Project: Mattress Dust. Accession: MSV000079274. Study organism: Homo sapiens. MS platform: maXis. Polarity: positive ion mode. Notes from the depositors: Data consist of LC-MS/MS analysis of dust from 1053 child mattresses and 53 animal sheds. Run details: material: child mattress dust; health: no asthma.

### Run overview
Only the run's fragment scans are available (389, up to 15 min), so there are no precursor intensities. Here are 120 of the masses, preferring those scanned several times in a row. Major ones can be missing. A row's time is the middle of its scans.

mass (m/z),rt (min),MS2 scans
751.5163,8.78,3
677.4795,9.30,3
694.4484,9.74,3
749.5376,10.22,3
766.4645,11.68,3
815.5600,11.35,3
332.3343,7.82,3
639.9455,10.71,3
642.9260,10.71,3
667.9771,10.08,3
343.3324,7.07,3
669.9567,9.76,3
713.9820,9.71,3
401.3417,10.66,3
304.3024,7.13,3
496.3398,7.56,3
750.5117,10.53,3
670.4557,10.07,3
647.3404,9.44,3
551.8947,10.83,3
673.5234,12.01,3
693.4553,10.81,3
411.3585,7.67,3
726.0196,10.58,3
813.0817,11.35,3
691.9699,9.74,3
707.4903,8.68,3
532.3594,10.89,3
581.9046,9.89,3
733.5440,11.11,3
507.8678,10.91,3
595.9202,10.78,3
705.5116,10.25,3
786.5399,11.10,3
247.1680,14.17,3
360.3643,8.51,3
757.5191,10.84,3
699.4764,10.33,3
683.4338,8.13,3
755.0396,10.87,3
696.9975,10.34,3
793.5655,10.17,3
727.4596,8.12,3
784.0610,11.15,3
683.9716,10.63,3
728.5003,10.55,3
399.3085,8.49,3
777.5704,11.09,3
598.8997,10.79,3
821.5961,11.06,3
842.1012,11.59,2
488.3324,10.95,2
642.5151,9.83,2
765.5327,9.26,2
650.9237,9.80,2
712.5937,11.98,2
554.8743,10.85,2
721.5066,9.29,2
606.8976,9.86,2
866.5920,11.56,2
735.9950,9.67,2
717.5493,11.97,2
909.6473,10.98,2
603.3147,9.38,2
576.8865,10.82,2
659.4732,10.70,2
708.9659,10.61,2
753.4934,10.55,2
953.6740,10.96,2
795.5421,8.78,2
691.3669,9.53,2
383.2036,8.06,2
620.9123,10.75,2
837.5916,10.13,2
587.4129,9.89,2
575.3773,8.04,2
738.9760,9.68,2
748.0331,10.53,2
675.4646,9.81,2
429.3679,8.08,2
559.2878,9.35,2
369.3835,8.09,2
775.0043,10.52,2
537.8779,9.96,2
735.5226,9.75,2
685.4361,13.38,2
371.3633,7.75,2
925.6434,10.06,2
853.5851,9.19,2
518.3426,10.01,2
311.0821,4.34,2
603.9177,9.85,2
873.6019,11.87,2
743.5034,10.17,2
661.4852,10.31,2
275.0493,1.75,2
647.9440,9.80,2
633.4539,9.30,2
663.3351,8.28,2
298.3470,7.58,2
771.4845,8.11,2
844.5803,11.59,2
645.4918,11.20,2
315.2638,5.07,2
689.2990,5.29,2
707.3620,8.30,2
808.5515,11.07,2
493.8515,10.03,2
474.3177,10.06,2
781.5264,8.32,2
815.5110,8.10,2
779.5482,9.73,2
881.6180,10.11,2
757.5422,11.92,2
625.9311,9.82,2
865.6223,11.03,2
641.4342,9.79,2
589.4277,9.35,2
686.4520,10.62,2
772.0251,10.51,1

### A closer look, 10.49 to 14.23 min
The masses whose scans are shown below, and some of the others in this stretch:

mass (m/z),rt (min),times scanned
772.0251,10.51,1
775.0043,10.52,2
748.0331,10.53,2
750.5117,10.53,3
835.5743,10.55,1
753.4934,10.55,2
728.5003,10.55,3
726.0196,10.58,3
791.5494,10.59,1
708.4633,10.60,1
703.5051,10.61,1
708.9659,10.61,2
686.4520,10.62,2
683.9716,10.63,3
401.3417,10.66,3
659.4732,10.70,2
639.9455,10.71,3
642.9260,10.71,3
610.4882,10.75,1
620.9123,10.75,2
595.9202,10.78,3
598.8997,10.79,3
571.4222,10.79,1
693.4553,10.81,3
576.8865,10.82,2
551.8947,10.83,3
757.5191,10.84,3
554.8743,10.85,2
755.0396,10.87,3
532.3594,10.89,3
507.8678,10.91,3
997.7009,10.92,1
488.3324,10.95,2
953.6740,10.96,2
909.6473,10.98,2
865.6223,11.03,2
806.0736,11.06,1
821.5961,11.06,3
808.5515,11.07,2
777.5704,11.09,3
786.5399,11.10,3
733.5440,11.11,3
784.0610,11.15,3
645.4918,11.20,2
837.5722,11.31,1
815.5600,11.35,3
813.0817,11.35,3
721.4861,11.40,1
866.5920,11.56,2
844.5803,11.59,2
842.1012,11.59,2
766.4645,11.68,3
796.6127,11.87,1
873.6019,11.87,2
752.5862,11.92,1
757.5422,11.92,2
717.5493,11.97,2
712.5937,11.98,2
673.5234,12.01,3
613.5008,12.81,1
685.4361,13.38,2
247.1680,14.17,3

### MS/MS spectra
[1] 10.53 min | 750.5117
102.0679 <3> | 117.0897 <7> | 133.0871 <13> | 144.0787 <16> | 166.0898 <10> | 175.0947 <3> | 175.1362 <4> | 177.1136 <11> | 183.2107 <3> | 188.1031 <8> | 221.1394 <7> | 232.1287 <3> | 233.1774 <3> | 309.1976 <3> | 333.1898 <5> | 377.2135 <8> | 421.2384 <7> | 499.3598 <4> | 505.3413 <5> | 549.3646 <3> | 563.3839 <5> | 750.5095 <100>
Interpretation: Ranked ion formulas (unconfirmed): C42H72NO10+, score 0.21; C49H68NO5+, score 0.11; C42H73NO8P+, score 0.09. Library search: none.

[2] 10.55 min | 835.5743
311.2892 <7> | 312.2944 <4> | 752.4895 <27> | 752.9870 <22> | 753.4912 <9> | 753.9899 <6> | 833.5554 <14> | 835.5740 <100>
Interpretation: Tentative composition C42H84NaO14+. This scan alone may not settle the call.

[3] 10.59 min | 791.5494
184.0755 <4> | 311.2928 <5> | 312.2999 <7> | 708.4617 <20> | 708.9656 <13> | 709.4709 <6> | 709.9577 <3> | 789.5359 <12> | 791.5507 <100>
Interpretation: Tentatively CCCCCCCCCCCCCCCCCC(=O)OCCOCCOCCOCCOCCOCCOCCOCCOCCOCCOCCO or a related isomer (C40H80O13, [M+Na]+). Another ion of the same compound would help confirm this.
Fragment ions: 311.2928: C20H39O2+ | 791.5507: precursor

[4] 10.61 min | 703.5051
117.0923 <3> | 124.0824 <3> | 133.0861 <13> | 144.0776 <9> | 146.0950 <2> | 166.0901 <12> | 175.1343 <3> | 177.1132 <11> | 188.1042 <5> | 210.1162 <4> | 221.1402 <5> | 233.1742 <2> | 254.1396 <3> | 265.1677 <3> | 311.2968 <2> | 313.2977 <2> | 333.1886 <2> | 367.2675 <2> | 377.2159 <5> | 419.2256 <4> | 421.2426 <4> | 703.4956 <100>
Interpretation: Tentative composition C36H72NaO11+. Another ion of the same compound would help confirm this.
Fragment ions: 117.0923: C6H13O2+ | 175.1343: C9H19O3+ | 221.1402: C10H21O5+ | 233.1742: C12H25O4+ | 311.2968: C20H39O2+ | 367.2675: C18H39O7+ | 419.2256: C18H36NaO9+ | 703.4956: precursor

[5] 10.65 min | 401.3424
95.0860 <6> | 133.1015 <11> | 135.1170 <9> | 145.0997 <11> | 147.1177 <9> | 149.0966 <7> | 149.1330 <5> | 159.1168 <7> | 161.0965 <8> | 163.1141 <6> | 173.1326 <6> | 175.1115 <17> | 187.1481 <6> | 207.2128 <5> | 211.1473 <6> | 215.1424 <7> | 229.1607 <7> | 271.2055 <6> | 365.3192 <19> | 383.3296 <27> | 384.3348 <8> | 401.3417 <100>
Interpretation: Likely formula C27H44O2 ([M+H]+, ion C27H45O2+). Class: Steroids and steroid derivatives.
Fragment ions: 95.0860: C7H11+ | 135.1170: C10H15+ | 145.0997: C11H13+ | 147.1177: C11H15+ | 149.0966: C10H13O+ | 149.1330: C11H17+ | 159.1168: C12H15+ | 161.0965: C11H13O+ | 173.1326: C13H17+ | 175.1115: C12H15O+ | 187.1481: C14H19+ | 207.2128: C15H27+ | 211.1473: C16H19+ | 215.1424: C15H19O+ | 229.1607: C16H21O+ | 271.2055: C19H27O+ | 365.3192: C27H41+ (loss of 2 H2O) | 383.3296: C27H43O+ (loss of H2O) | 401.3417: precursor
Chance of each structure for C27H44O2 [M+H]+: 7-Oxocholesterol, CC(C)CCCC(C)C1CCC2C3C(=O)C=C4CC(O)CCC4(C)C3CCC12C, p=0.27 | CC(C)CCCC(C)C1CCC2C3C(=O)C4OC45CCCCC5(C)C3CCC12C, p=0.10 | CC1=C(C=CC2=CCCC3(C)C2CCC3C(C)CCCC(C)C)CC(O)CC1O, p=0.08 | 5alpha-Cholestane-3,6-dione, CC(C)CCCC(C)C1CCC2C3CC(=O)C4CC(=O)CCC4(C)C3CCC12C, p=0.07 | other, p=0.48

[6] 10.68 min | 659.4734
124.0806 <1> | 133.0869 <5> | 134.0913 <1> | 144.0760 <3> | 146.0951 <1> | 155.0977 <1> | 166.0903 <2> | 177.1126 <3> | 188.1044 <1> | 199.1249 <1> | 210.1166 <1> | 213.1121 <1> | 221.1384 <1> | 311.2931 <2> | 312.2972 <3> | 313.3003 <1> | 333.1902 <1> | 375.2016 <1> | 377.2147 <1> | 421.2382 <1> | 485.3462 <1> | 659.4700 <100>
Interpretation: Tentatively CCCCCCCCCCCCCCCCCC(=O)OCCOCCOCCOCCOCCOCCOCCOCCO or a related isomer (C34H68O10, [M+Na]+). This scan alone may not settle the call.
Fragment ions: 311.2931: C20H39O2+ | 375.2016: C16H32NaO8+ | 485.3462: C25H50NaO7+ | 659.4700: precursor

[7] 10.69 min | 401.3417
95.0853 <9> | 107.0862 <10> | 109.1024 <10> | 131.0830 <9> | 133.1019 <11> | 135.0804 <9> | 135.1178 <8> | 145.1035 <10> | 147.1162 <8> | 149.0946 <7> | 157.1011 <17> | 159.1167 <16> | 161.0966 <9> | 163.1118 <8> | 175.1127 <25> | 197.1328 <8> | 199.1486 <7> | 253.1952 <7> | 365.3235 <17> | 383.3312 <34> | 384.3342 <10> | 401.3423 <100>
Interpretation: Likely formula C27H44O2 ([M+H]+, ion C27H45O2+). Class: Steroids and steroid derivatives.
Fragment ions: 95.0853: C7H11+ | 107.0862: C8H11+ | 109.1024: C8H13+ | 135.0804: C9H11O+ | 135.1178: C10H15+ | 147.1162: C11H15+ | 149.0946: C10H13O+ | 157.1011: C12H13+ | 159.1167: C12H15+ | 161.0966: C11H13O+ | 163.1118: C11H15O+ | 175.1127: C12H15O+ | 197.1328: C15H17+ | 199.1486: C15H19+ | 365.3235: C27H41+ (loss of 2 H2O) | 383.3312: C27H43O+ (loss of H2O) | 401.3423: precursor
Chance of each structure for C27H44O2 [M+H]+: 7-Oxocholesterol, CC(C)CCCC(C)C1CCC2C3C(=O)C=C4CC(O)CCC4(C)C3CCC12C, p=0.43 | alfacalcidol, C=C1C(=CC=C2CCCC3(C)C2CCC3C(C)CCCC(C)C)CC(O)CC1O, p=0.11 | CC(C)CCCC(C)C1CCC2C3C(C=O)=C4CC(O)CCC4(C)C3CCC12C, p=0.05 | Cholesta-5,7-diene-1,3-diol, CC(C)CCCC(C)C1CCC2C3=CC=C4CC(O)CC(O)C4(C)C3CCC21C, p=0.05 | CC(C)CCCC(C)C1CC(O)C2C3CC=C4CC(=O)CCC4(C)C3CCC12C, p=0.05 | other, p=0.31

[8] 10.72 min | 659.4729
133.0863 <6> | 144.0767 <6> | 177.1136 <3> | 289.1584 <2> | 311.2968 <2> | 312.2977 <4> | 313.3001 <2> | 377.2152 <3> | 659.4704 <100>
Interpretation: Tentatively CCCCCCCCCCCCCCCCCC(=O)OCCOCCOCCOCCOCCOCCOCCOCCO or a related isomer (C34H68O10, [M+Na]+). This scan alone may not settle the call.
Fragment ions: 311.2968: C20H39O2+ | 659.4704: precursor

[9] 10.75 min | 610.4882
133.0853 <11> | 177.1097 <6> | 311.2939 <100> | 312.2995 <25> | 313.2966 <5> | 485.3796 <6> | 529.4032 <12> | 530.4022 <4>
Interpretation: Tentatively CCCCCCCCCCCCCCCCCC(=O)OCCOCCOCCOCCOCCOCCOCCO or a related isomer (C32H64O9, [M+NH4]+). Class: Fatty Acyls.
Fragment ions: 311.2939: C20H39O2+ | 529.4032: C30H57O7+

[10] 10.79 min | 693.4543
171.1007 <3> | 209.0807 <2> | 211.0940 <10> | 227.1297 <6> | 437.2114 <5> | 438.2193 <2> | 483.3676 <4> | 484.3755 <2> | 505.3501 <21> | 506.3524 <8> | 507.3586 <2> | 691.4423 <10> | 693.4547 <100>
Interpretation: Tentative composition C37H66NaO10+.
Fragment ions: 227.1297: C12H19O4+ | 437.2114: C21H34NaO8+ | 693.4547: precursor

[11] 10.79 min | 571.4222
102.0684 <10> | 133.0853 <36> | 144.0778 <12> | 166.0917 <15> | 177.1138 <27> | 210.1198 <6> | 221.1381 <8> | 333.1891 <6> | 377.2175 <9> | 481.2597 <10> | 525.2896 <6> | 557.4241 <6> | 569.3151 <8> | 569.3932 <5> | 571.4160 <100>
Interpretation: Likely formula C30H60O8 ([M+Na]+, ion C30H60NaO8+). Another ion of the same compound would help confirm this.

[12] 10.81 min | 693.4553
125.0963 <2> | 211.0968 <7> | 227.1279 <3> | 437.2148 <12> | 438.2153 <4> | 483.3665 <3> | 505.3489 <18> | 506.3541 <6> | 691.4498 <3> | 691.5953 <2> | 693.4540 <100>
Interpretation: Tentative composition C37H66NaO10+.
Fragment ions: 125.0963: C8H13O+ | 211.0968: C11H15O4+ | 437.2148: C21H34NaO8+

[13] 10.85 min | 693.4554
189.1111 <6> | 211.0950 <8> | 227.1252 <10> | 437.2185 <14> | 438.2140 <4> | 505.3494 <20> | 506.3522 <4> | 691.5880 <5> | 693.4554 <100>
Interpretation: Tentative composition C37H66NaO10+.
Fragment ions: 189.1111: C9H17O4+ | 437.2185: C21H34NaO8+ | 693.4554: precursor

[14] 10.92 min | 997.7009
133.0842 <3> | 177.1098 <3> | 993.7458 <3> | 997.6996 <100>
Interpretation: Tentative composition C50H102NaO17+. Another ion of the same compound would help confirm this.

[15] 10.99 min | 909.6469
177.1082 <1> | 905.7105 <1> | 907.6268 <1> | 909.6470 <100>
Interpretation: Tentative composition C46H94NaO15+. Another ion of the same compound would help confirm this.

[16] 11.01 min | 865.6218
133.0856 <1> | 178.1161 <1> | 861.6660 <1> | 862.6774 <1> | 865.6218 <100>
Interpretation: Tentative composition C44H90NaO14+. Another ion of the same compound would help confirm this.

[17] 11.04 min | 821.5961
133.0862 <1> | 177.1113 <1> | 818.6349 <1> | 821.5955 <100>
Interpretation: Tentative composition C42H86NaO13+.
Chance of each structure for C42H86O13 [M+Na]+: CCCCCCCCCCCCCCCCCCOCCOCCOCCOCCOCCOCCOCCOCCOCCOCCOCCOCCO, p=0.14 | CCCCCCCCCCCCOCC(C)OCC(C)OCC(C)OCC(C)OCC(C)OCC(C)OCCOCCOCCOCCOCCOCCO, p=0.08 | CCCCCCCCCCCCCCCCOCCOCCOCCOCCOCCOCCOCCOCCOCCOCCOCCOCCOCC, p=0.03 | other, p=0.75

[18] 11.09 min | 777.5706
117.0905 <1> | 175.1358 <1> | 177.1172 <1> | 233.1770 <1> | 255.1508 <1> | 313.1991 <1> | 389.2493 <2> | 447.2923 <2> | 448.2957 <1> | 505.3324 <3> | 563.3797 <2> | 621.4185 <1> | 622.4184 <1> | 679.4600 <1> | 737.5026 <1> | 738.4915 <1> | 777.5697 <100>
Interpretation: Tentatively CCCCCCCCCCCCCCCCCCOCCOCCOCCOCCOCCOCCOCCOCCOCCOCCOCCO or a related isomer (C40H82O12, [M+Na]+). Another ion of the same compound would help confirm this.
Fragment ions: 117.0905: C6H13O2+ | 233.1770: C12H25O4+ | 447.2923: C21H44NaO8+ | 505.3324: C24H50NaO9+ | 563.3797: C27H56NaO10+ | 621.4185: C30H62NaO11+ | 679.4600: C33H68NaO12+ (loss of C7H14) | 777.5697: precursor

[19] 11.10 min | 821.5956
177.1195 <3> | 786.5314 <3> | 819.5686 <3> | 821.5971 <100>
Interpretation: Tentative composition C42H86NaO13+. This scan alone may not settle the call.

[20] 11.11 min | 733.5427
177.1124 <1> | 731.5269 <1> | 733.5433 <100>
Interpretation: Tentative composition C38H78NaO11+. This scan alone may not settle the call.

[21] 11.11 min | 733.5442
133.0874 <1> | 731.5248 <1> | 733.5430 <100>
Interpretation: Tentative composition C38H78NaO11+. This scan alone may not settle the call.

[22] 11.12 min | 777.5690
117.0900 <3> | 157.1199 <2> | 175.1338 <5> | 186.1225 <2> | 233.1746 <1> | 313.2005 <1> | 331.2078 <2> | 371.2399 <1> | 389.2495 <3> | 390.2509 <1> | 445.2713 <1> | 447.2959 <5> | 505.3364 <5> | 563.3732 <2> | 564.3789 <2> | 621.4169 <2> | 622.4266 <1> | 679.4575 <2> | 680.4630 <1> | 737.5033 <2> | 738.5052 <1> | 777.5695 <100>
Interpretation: Tentatively CCCCCCCCCCCCCCCCCCOCCOCCOCCOCCOCCOCCOCCOCCOCCOCCOCCO or a related isomer (C40H82O12, [M+Na]+). Another ion of the same compound would help confirm this.
Fragment ions: 117.0900: C6H13O2+ | 175.1338: C9H19O3+ | 233.1746: C12H25O4+ | 447.2959: C21H44NaO8+ | 505.3364: C24H50NaO9+ | 563.3732: C27H56NaO10+ | 621.4169: C30H62NaO11+ | 679.4575: C33H68NaO12+ (loss of C7H14) | 777.5695: precursor

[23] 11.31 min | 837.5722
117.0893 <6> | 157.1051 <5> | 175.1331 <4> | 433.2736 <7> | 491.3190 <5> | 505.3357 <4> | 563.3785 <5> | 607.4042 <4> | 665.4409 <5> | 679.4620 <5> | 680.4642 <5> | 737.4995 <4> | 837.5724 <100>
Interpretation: Tentative composition C42H86KO13+. Another ion of the same compound would help confirm this.

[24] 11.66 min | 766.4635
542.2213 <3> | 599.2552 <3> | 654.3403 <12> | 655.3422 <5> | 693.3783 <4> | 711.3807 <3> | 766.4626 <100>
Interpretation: [M+H]+ of C44H59N7O5, probably Iscotrizinol, CCCCC(CC)COC(=O)c1ccc(Nc2nc(Nc3ccc(C(=O)NC(C)(C)C)cc3)nc(Nc3ccc(C(=O)OCC(CC)CCCC)cc3)n2)cc1. Class: Benzene and substituted derivatives.
Fragment ions: 654.3403: C36H44N7O5+ | 693.3783: C40H49N6O5+ (loss of C4H11N) | 766.4626: precursor
Chance of each structure for C44H59N7O5 [M+H]+: Iscotrizinol, CCCCC(CC)COC(=O)c1ccc(Nc2nc(Nc3ccc(C(=O)NC(C)(C)C)cc3)nc(Nc3ccc(C(=O)OCC(CC)CCCC)cc3)n2)cc1, p=0.70 | CCCCNC(=O)c1ccc(Nc2nc(Nc3ccc(C(=O)OCC(CC)CCCC)cc3)nc(Nc3ccc(C(=O)OCC(CC)CCCC)cc3)n2)cc1, p=0.05 | other, p=0.25

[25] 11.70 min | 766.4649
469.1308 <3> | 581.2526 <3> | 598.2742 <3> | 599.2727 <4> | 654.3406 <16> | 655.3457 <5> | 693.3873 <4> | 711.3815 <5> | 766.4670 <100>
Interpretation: [M+H]+ of C44H59N7O5, probably Iscotrizinol, CCCCC(CC)COC(=O)c1ccc(Nc2nc(Nc3ccc(C(=O)NC(C)(C)C)cc3)nc(Nc3ccc(C(=O)OCC(CC)CCCC)cc3)n2)cc1.
Fragment ions: 581.2526: C32H33N6O5+ | 598.2742: C32H36N7O5+ | 654.3406: C36H44N7O5+ | 766.4670: precursor
Chance of each structure for C44H59N7O5 [M+H]+: Iscotrizinol, CCCCC(CC)COC(=O)c1ccc(Nc2nc(Nc3ccc(C(=O)NC(C)(C)C)cc3)nc(Nc3ccc(C(=O)OCC(CC)CCCC)cc3)n2)cc1, p=0.80 | CCCCNC(=O)c1ccc(Nc2nc(Nc3ccc(C(=O)OCC(CC)CCCC)cc3)nc(Nc3ccc(C(=O)OCC(CC)CCCC)cc3)n2)cc1, p=0.05 | other, p=0.15

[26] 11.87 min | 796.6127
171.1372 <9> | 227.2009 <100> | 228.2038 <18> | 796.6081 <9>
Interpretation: Tentatively CCCCCCCCCCCC(=O)OCCOCCOCCOCCOCCOCCOCCOCCOCCOC(=O)CCCCCCCCCCC or a related isomer (C42H82O12, [M+NH4]+). This scan alone may not settle the call.
Fragment ions: 171.1372: C10H19O2+ | 227.2009: C14H27O2+ | 796.6081: precursor

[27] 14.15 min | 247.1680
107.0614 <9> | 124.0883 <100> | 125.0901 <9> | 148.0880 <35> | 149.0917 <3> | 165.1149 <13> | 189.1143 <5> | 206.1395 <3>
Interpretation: Tentative composition C12H19N6+.
Fragment ions: 107.0614: C6H7N2+ | 124.0883: C6H10N3+ | 148.0880: C8H10N3+ (loss of C4H9N3) | 165.1149: C8H13N4+ (loss of C4H6N2) | 189.1143: C10H13N4+ (loss of C2H6N2)

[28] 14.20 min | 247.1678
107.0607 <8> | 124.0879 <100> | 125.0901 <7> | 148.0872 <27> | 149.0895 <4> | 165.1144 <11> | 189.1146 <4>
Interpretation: Tentative composition C12H19N6+.
Fragment ions: 107.0607: C6H7N2+ | 124.0879: C6H10N3+ | 148.0872: C8H10N3+ (loss of C4H9N3) | 165.1144: C8H13N4+ (loss of C4H6N2)

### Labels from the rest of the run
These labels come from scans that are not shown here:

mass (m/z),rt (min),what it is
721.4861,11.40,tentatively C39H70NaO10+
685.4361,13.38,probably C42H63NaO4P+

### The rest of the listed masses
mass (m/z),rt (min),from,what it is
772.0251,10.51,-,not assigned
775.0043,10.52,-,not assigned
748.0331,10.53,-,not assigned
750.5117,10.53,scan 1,not assigned
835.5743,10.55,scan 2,tentatively C42H84NaO14+
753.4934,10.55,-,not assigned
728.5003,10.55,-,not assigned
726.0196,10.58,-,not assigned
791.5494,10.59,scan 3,"tentatively CCCCCCCCCCCCCCCCCC(=O)OCCOCCOCCOCCOCCOCCOCCOCCOCCOCCOCCO or an isomer, C40H80O13 [M+Na]+, usually a lab contaminant"
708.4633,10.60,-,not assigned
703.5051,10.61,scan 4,tentatively C36H72NaO11+
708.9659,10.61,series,"probably an ethoxylated polymer, one of a series with steps of C2H4O"
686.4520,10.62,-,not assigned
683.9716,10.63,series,"probably an ethoxylated polymer, one of a series with steps of C2H4O"
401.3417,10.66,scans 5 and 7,probably C27H44O2 [M+H]+
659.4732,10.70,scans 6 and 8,"tentatively CCCCCCCCCCCCCCCCCC(=O)OCCOCCOCCOCCOCCOCCOCCOCCO or an isomer, C34H68O10 [M+Na]+, usually a lab contaminant"
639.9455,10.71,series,"probably an ethoxylated polymer, one of a series with steps of C2H4O"
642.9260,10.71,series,"probably an ethoxylated polymer, one of a series with steps of C2H4O"
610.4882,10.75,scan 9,"tentatively CCCCCCCCCCCCCCCCCC(=O)OCCOCCOCCOCCOCCOCCOCCO or an isomer, C32H64O9 [M+NH4]+, usually a lab contaminant"
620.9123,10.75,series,"probably an ethoxylated polymer, one of a series with steps of C2H4O"
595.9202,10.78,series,"probably an ethoxylated polymer, one of a series with steps of C2H4O"
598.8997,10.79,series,"probably an ethoxylated polymer, one of a series with steps of C2H4O"
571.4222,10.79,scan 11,probably C30H60O8 [M+Na]+
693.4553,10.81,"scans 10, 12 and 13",tentatively C37H66NaO10+
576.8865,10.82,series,"probably an ethoxylated polymer, one of a series with steps of C2H4O"
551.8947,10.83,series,"probably an ethoxylated polymer, one of a series with steps of C2H4O"
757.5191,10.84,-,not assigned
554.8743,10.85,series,"probably an ethoxylated polymer, one of a series with steps of C2H4O"
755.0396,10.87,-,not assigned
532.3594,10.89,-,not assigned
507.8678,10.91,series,"probably an ethoxylated polymer, one of a series with steps of C2H4O"
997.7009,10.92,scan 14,"tentatively C50H102NaO17+, in a PEG-type series, so probably a contaminant"
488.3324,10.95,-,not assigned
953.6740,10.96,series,"probably an ethoxylated polymer, one of a series with steps of C2H4O"
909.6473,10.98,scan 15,"tentatively C46H94NaO15+, in a PEG-type series, so probably a contaminant"
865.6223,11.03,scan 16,"tentatively C44H90NaO14+, in a PEG-type series, so probably a contaminant"
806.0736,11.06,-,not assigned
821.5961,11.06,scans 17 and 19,"tentatively C42H86NaO13+, in a PEG-type series, so probably a contaminant"
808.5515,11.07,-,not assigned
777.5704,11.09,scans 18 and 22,"tentatively CCCCCCCCCCCCCCCCCCOCCOCCOCCOCCOCCOCCOCCOCCOCCOCCOCCO or an isomer, C40H82O12 [M+Na]+, usually a lab contaminant"
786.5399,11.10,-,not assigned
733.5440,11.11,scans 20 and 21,"tentatively C38H78NaO11+, in a PEG-type series, so probably a contaminant"
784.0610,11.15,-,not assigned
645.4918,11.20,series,"probably an ethoxylated polymer, one of a series with steps of C2H4O"
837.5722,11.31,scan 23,tentatively C42H86KO13+
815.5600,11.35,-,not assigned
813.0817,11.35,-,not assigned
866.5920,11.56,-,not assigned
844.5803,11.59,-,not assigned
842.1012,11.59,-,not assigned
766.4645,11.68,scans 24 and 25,"likely Iscotrizinol, C44H59N7O5 [M+H]+, usually a lab contaminant"
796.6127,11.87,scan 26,"tentatively CCCCCCCCCCCC(=O)OCCOCCOCCOCCOCCOCCOCCOCCOCCOC(=O)CCCCCCCCCCC or an isomer, C42H82O12 [M+NH4]+, usually a lab contaminant"
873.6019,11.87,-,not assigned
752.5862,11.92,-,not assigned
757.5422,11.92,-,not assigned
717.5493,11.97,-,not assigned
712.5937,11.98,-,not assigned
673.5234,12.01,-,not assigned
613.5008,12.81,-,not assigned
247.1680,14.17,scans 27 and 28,tentatively C12H19N6+